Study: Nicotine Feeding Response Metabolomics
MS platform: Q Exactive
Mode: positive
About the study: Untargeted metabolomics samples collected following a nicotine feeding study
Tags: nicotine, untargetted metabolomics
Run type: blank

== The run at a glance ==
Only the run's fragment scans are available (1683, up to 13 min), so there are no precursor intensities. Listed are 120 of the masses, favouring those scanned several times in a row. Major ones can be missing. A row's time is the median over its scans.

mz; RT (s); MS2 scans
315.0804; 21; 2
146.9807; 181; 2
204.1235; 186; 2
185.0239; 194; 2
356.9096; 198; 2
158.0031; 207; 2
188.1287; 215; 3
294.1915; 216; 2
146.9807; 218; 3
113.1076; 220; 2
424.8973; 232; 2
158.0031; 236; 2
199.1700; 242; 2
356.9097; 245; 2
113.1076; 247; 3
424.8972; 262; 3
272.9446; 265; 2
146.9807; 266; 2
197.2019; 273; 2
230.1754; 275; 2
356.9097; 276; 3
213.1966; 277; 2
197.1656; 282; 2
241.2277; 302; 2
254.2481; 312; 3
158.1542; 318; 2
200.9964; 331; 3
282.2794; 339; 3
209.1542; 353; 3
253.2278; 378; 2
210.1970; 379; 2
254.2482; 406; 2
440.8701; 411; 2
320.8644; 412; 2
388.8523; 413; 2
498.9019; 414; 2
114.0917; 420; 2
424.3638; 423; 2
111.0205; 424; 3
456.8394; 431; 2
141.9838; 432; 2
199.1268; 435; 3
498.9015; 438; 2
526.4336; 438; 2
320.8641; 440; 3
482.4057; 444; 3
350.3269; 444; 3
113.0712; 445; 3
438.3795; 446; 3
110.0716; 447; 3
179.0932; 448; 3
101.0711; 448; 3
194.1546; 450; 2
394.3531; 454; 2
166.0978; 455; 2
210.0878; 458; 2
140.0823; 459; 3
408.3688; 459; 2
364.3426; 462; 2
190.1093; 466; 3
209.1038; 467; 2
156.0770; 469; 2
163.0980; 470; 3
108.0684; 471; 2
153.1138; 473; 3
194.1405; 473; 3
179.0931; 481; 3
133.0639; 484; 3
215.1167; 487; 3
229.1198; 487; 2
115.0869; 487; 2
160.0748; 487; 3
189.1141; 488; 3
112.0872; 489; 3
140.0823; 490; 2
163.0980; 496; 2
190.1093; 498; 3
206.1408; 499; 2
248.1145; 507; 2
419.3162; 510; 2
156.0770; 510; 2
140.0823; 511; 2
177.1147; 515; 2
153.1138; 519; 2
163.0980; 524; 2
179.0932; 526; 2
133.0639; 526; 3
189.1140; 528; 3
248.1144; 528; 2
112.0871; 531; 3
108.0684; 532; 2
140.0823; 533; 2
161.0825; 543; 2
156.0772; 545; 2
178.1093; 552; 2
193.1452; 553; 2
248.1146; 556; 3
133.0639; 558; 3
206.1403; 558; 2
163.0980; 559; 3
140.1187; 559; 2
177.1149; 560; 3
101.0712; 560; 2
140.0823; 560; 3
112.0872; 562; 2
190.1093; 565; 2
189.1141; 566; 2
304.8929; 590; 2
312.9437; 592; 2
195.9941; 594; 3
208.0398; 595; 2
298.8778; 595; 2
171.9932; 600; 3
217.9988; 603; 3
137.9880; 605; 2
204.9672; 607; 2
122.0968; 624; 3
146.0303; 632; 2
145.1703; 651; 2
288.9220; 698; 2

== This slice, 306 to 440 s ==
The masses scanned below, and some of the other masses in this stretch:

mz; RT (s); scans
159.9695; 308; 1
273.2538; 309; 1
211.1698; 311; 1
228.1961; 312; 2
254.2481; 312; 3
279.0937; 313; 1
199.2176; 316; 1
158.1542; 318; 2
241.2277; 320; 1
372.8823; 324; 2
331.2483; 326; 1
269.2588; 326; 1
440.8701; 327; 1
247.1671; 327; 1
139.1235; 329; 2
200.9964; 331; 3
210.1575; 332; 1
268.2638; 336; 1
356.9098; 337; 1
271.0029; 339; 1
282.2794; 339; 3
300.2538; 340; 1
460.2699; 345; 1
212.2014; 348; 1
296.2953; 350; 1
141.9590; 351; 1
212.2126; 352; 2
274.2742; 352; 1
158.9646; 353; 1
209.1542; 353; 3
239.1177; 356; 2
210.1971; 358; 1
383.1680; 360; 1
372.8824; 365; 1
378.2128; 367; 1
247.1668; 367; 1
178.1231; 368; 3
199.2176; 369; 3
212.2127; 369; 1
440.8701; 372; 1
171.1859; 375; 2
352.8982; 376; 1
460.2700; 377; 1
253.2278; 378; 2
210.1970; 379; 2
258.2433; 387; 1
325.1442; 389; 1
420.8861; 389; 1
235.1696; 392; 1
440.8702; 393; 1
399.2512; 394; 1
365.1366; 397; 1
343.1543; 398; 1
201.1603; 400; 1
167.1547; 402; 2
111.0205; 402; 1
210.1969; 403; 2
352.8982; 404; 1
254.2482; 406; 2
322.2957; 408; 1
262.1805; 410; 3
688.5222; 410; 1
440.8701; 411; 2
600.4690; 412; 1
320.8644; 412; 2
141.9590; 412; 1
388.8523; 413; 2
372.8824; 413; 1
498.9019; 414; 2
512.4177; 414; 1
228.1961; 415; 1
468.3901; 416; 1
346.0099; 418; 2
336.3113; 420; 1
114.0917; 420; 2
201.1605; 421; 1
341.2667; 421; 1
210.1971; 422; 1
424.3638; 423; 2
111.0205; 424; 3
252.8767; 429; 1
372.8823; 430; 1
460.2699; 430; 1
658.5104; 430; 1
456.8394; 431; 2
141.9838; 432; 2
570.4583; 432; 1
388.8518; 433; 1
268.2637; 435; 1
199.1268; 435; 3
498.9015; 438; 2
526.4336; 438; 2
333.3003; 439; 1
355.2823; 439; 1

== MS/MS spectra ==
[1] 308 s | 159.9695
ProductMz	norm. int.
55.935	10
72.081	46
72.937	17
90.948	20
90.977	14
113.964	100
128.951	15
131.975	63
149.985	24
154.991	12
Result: Likely inorganic or metal-containing ion.

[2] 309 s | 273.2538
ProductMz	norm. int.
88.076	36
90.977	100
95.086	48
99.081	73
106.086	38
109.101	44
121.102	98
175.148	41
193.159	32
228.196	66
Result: Losses from the precursor: C2H7N to 228.196. By mass alone: 109.101 C8H13+, 106.086 C4H12NO2+, 99.081 C6H11O+, 95.086 C7H11+, 88.076 C4H10NO+. Formula: undetermined. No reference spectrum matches.

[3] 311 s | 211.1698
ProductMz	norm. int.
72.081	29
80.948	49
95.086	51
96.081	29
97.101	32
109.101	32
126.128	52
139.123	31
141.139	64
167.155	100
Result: By mass alone: 167.155 C10H19N2+, 141.139 C8H17N2+, 139.123 C8H15N2+, 109.101 C8H13+, 97.101 C7H13+, 95.086 C7H11+. Formula: undetermined. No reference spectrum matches.

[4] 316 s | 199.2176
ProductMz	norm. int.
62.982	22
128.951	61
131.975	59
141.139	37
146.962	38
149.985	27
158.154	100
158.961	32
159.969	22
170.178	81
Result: By mass alone: 141.139 C8H17N2+. Formula: undetermined. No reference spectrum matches.

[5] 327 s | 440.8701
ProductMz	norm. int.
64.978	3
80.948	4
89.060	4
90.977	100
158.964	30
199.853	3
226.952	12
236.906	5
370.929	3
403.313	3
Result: Likely inorganic or metal-containing ion.

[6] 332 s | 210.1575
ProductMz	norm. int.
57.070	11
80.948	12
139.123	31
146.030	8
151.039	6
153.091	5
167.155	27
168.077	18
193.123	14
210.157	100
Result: By mass alone: 57.070 C4H9+. Formula: undetermined. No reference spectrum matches.

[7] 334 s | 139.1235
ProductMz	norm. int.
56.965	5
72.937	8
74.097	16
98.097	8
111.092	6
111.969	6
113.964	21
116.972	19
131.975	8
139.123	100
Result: Best ion formula, uncertain: C8H15N2+. The call may need more than this one scan.

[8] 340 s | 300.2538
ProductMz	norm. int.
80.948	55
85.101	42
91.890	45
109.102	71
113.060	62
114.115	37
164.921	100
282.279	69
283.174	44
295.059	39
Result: Best ion formula, uncertain: C17H34NO3+. This scan alone may not settle the call. Much of the strong signal is not assigned to this ion.

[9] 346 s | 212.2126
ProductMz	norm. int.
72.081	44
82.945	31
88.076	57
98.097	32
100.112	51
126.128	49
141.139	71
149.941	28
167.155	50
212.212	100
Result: Likely formula C12H25N3 ([M+H]+, ion C12H26N3+). This scan alone may not settle the call.
Fragment ions: 212.212 C12H26N3+ (precursor); 167.155 C10H19N2+ loss of C2H7N; 141.139 C8H17N2+ loss of C4H9N; 126.128 C8H16N+ loss of C4H10N2; 100.112 C6H14N+; 98.097 C6H12N+; 72.081 C4H10N+

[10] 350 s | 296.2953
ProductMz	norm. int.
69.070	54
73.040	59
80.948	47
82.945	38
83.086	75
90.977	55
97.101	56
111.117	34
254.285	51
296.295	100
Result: Likely formula C19H37NO ([M+H]+, ion C19H38NO+).
Fragment ions: 296.295 C19H38NO+ (precursor); 254.285 C17H36N+ loss of C2H2O; 111.117 C8H15+; 97.101 C7H13+; 83.086 C6H11+; 69.070 C5H9+

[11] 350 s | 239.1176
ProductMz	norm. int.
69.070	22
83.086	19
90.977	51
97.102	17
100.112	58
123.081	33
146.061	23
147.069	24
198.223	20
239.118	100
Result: Best ion formula, uncertain: C15H15N2O+. The call may need more than this one scan.

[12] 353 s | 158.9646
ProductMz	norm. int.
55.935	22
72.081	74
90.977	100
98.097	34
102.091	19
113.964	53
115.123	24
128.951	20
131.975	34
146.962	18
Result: Likely salt cluster ion.

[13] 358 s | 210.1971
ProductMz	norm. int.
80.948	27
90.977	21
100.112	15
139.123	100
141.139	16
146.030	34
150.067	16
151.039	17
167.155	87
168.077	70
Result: Best ion formula, uncertain: C12H24N3+.
Fragment ions: 167.155 C10H19N2+ loss of C2H5N; 141.139 C8H17N2+ loss of C4H7N; 139.123 C8H15N2+ loss of C4H9N; 100.112 C6H14N+

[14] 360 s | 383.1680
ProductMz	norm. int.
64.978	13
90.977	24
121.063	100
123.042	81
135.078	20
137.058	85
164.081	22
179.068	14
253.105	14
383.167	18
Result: Best ion formula, uncertain: C17H28NaO8+. This ion alone may not settle the call.
Fragment ions: 383.167 C17H28NaO8+ (precursor); 253.105 C11H18NaO5+; 179.068 C8H12NaO3+; 137.058 C6H10NaO2+; 135.078 C7H12NaO+; 123.042 C5H8NaO2+; 121.063 C6H10NaO+

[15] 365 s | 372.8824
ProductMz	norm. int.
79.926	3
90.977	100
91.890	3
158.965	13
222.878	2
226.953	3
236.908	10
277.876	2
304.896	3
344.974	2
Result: Likely inorganic or metal-containing ion.

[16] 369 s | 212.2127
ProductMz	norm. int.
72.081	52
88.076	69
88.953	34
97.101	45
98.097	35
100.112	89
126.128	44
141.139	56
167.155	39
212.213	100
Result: Likely formula C12H25N3 ([M+H]+, ion C12H26N3+).
Fragment ions: 212.213 C12H26N3+ (precursor); 167.155 C10H19N2+ loss of C2H7N; 141.139 C8H17N2+ loss of C4H9N; 126.128 C8H16N+ loss of C4H10N2; 100.112 C6H14N+; 98.097 C6H12N+; 97.101 C7H13+; 72.081 C4H10N+

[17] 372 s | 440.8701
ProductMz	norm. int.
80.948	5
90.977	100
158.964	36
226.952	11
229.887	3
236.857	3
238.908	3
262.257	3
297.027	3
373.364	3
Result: Likely inorganic or metal-containing ion.

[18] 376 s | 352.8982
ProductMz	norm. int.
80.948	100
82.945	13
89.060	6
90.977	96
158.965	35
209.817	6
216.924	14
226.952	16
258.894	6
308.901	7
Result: Likely inorganic or metal-containing ion.

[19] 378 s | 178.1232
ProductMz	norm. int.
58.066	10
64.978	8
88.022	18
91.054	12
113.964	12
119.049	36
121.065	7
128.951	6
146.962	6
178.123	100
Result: Ion formula C11H16NO+; adduct and structure open. This scan alone may not settle the call.
Ranked candidates for C11H16NO [M]+: 0.23 trimethyl(phenacyl)azanium, C[N+](C)(C)CC(=O)c1ccccc1; 0.18 (2-formylphenyl)methyl-trimethylazanium, C[N+](C)(C)Cc1ccccc1C=O; 0.12 (3-formylphenyl)methyl-trimethylazanium, C[N+](C)(C)Cc1cccc(C=O)c1; 0.11 [(E)-2-(4-hydroxyphenyl)ethenyl]-trimethylazanium, C[N+](C)(C)C=Cc1ccc(O)cc1; 0.04 (4-formylphenyl)methyl-trimethylazanium, C[N+](C)(C)Cc1ccc(C=O)cc1; 0.32 something else
Fragment ions: 178.123 C11H16NO+ (precursor); 121.065 C8H9O+ loss of C3H7N; 119.049 C8H7O+ loss of C3H9N; 91.054 C7H7+ loss of C4H9NO; 58.066 C3H8N+

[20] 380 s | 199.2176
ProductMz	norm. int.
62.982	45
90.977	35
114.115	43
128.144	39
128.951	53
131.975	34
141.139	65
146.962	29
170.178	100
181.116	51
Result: By mass alone: 141.139 C8H17N2+, 128.144 C8H18N+. Formula: undetermined. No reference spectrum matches.

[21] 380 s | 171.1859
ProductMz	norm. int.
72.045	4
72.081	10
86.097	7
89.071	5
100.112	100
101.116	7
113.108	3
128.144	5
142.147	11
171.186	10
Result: Likely formula C10H22N2 ([M+H]+, ion C10H23N2+).
Ranked candidates for C10H22N2 [M+H]+: 0.15 N,N,N',N'-tetraethylethene-1,2-diamine, CCN(C=CN(CC)CC)CC; 0.85 something else
Fragment ions: 171.186 C10H23N2+ (precursor); 128.144 C8H18N+ loss of C2H5N; 100.112 C6H14N+ loss of C4H9N; 86.097 C5H12N+ loss of C5H11N; 72.081 C4H10N+ loss of C6H13N

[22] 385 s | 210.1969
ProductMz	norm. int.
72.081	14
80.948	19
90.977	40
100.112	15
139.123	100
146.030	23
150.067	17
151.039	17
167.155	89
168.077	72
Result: Best ion formula, uncertain: C12H24N3+.
Fragment ions: 167.155 C10H19N2+ loss of C2H5N; 139.123 C8H15N2+ loss of C4H9N; 100.112 C6H14N+; 72.081 C4H10N+

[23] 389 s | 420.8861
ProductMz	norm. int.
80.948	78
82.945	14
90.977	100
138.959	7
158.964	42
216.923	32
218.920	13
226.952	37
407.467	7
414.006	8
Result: Likely inorganic or metal-containing ion.

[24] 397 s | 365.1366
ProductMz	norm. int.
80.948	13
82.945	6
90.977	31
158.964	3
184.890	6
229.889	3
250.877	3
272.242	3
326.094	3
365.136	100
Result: Ion formula C20H22NaO5+; adduct and structure open. This ion alone may not settle the call.

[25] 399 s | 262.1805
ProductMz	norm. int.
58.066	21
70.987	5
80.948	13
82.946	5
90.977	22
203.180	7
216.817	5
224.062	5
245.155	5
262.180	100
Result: Best ion formula, uncertain: C16H24NO2+.

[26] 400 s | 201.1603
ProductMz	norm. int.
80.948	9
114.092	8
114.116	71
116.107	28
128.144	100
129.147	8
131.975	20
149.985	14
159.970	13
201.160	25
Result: By mass alone: 128.144 C8H18N+, 116.107 C6H14NO+, 114.092 C6H12NO+. Tentative formulas, best first: C10H21N2O2+, score 0.20. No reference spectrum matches.

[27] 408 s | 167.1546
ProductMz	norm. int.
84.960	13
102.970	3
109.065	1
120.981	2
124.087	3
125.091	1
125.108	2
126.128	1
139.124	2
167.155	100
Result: Best ion formula, uncertain: C10H19N2+. The call may need more than this one scan.

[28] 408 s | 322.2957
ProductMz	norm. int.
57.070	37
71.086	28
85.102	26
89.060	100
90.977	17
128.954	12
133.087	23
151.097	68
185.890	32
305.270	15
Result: Tentatively 2-[2-(2-undecoxyethoxy)ethoxy]ethanol, CCCCCCCCCCCOCCOCCOCCO or a related isomer (C17H36O4, [M+NH4]+). Likely class: Organooxygen compounds.
Fragment ions: 305.270 C17H37O4+ loss of NH3; 151.097 C6H15O4+; 85.102 C6H13+; 71.086 C5H11+; 57.070 C4H9+

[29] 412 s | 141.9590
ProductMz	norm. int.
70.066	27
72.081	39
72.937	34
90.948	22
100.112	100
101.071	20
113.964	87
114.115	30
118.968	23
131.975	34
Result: Losses from the precursor: CO to 113.964. Formula: undetermined. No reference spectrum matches.

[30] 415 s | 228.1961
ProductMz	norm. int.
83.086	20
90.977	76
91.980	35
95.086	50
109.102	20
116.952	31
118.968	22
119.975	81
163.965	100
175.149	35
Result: Best ion formula, uncertain: C13H26NO2+. Much of the strong signal is not assigned to this ion.

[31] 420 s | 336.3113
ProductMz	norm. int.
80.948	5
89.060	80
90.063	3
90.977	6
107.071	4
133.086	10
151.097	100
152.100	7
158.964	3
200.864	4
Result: [M+NH4]+ of C18H38O4; probably Triethylene Glycol Monododecyl Ether, CCCCCCCCCCCCOCCOCCOCCO or a near isomer. Likely class: Organooxygen compounds.
Fragment ions: 151.097 C6H15O4+

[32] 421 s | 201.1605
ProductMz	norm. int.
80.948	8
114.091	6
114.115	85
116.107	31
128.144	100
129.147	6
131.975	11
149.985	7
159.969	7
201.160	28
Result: By mass alone: 128.144 C8H18N+, 116.107 C6H14NO+, 114.091 C6H12NO+. Tentative formulas, best first: C10H21N2O2+, score 0.39. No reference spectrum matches.

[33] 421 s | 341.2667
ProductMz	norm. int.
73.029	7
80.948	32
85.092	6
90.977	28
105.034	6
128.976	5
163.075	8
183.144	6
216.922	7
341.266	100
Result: Comes out with scan 31, and together they fit one molecule, C18H38O4, as [M+NH4]+ there and [M+Na]+ here. The ion is then C18H38NaO4+.

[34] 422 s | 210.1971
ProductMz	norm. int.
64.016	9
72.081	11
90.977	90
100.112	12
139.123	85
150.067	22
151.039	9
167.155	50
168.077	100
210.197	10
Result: Best ion formula, uncertain: C12H24N3+. Much of the strong signal is not assigned to this ion.

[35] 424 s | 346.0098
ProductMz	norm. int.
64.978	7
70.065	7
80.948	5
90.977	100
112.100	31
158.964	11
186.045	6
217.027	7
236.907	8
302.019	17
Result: Reads as iron adduct ion (FeC10H14N2O8+). This scan alone may not settle the call.

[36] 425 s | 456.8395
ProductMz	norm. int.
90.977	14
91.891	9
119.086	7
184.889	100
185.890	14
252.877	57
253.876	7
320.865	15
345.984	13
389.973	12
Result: Likely inorganic or metal-containing ion.

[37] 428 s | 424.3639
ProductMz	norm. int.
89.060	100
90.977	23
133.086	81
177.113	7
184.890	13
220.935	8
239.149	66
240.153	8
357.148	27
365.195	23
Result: [M+NH4]+ of C22H46O6; probably Laureth-5, CCCCCCCCCCCCOCCOCCOCCOCCOCCO or a near isomer. Likely class: Organooxygen compounds.
Ranked candidates for C22H46O6 [M+NH4]+: 0.24 Laureth-5, CCCCCCCCCCCCOCCOCCOCCOCCOCCO; 0.14 CCCCCCCCCCC(C)OCCOCCOCCOCCOCCO; 0.11 CCCCCCCCCC(CC)OCCOCCOCCOCCOCCO; 0.51 something else
Fragment ions: 239.149 C10H23O6+

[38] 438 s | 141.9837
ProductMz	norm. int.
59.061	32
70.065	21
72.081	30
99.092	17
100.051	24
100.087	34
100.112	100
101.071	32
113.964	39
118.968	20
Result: Formula: undetermined. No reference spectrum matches.

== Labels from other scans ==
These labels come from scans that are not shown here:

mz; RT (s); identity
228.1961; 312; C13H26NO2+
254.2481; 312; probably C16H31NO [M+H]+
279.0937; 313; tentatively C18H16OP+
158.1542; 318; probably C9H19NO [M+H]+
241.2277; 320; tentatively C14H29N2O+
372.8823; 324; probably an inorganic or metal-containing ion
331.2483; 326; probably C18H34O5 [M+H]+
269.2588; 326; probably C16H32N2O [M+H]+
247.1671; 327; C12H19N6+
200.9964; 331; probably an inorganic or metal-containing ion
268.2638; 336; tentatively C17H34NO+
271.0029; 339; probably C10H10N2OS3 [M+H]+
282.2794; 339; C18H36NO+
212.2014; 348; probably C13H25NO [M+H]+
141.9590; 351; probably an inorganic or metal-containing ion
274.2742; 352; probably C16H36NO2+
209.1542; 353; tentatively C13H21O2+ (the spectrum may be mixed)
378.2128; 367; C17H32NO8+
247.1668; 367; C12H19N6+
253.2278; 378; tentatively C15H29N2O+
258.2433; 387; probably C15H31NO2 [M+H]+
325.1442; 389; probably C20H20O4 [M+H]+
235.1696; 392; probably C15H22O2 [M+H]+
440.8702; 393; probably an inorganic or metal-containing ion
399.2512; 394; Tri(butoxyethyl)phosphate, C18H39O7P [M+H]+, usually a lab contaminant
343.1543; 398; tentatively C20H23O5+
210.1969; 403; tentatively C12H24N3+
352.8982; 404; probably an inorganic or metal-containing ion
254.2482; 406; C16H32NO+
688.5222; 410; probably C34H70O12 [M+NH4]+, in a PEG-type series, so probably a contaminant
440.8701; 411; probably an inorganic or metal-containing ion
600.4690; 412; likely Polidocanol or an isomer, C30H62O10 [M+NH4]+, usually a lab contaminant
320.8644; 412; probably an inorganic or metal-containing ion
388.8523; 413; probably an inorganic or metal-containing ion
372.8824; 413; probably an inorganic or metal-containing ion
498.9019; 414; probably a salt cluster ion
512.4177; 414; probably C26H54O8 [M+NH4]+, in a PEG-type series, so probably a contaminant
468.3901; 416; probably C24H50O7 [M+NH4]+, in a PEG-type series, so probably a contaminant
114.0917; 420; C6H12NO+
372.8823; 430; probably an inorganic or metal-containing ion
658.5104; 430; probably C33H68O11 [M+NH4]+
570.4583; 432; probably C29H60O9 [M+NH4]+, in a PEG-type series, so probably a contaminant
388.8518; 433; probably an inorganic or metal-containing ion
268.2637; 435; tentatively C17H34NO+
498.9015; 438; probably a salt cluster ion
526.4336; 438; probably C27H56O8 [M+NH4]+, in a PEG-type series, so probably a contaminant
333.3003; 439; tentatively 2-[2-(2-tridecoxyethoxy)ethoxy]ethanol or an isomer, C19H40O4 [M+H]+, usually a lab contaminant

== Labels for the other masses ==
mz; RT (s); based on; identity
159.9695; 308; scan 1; probably an inorganic or metal-containing ion
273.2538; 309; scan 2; no label
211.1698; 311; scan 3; no label
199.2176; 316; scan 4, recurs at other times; no label (perhaps background, or a peak's tail)
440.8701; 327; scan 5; probably an inorganic or metal-containing ion
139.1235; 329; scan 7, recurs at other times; tentatively C8H15N2+ (perhaps background, or a peak's tail)
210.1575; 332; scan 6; no label
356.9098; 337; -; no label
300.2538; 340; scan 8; tentatively C17H34NO3+ (the spectrum may be mixed)
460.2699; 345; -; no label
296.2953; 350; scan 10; probably C19H37NO [M+H]+
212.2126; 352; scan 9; probably C12H25N3 [M+H]+
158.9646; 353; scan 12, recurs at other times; probably a salt cluster ion (perhaps background, or a peak's tail)
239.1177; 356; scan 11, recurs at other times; tentatively C15H15N2O+ (perhaps background, or a peak's tail)
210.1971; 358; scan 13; tentatively C12H24N3+
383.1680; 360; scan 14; tentatively C17H28NaO8+
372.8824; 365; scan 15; probably an inorganic or metal-containing ion
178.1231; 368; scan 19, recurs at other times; probably C11H16NO+ (perhaps background, or a peak's tail)
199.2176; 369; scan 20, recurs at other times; no label (perhaps background, or a peak's tail)
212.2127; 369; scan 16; probably C12H25N3 [M+H]+
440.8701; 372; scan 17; probably an inorganic or metal-containing ion
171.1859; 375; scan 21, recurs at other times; probably C10H22N2 [M+H]+ (perhaps background, or a peak's tail)
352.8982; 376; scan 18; probably an inorganic or metal-containing ion
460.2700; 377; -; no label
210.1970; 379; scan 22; tentatively C12H24N3+
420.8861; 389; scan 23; probably an inorganic or metal-containing ion
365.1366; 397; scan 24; probably C20H22NaO5+
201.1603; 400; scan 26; no label
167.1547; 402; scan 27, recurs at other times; tentatively C10H19N2+ (perhaps background, or a peak's tail)
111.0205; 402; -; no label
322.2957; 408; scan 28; tentatively 2-[2-(2-undecoxyethoxy)ethoxy]ethanol or an isomer, C17H36O4 [M+NH4]+, usually a lab contaminant
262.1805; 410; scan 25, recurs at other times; tentatively C16H24NO2+ (perhaps background, or a peak's tail)
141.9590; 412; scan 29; no label
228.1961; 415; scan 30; tentatively C13H26NO2+ (the spectrum may be mixed)
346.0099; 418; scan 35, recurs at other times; probably an iron adduct ion (perhaps background, or a peak's tail)
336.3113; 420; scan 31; likely Triethylene Glycol Monododecyl Ether or an isomer, C18H38O4 [M+NH4]+, usually a lab contaminant
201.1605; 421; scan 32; no label
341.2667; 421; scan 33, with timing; probably [M+Na]+ of the molecule that gives 336.3113 (likely Triethylene Glycol Monododecyl Ether or an isomer), usually a lab contaminant
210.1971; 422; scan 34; tentatively C12H24N3+ (the spectrum may be mixed)
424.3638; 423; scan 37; likely Laureth-5 or an isomer, C22H46O6 [M+NH4]+, usually a lab contaminant
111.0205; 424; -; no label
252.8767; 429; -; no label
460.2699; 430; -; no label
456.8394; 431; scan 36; probably an inorganic or metal-containing ion
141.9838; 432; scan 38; no label
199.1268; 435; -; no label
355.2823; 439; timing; probably [M+Na]+ of the molecule that gives 333.3003 (tentatively 2-[2-(2-tridecoxyethoxy)ethoxy]ethanol or an isomer), usually a lab contaminant

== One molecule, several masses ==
- At 420 s, 2 masses probably come from one molecule, likely Triethylene Glycol Monododecyl Ether or an isomer (C18H38O4), usually a lab contaminant: 336.3113 [M+NH4]+ and 341.2667 [M+Na]+.
- At 439 s, 2 masses probably come from one molecule, tentatively 2-[2-(2-tridecoxyethoxy)ethoxy]ethanol or an isomer (C19H40O4), usually a lab contaminant: 333.3003 [M+H]+ and 355.2823 [M+Na]+.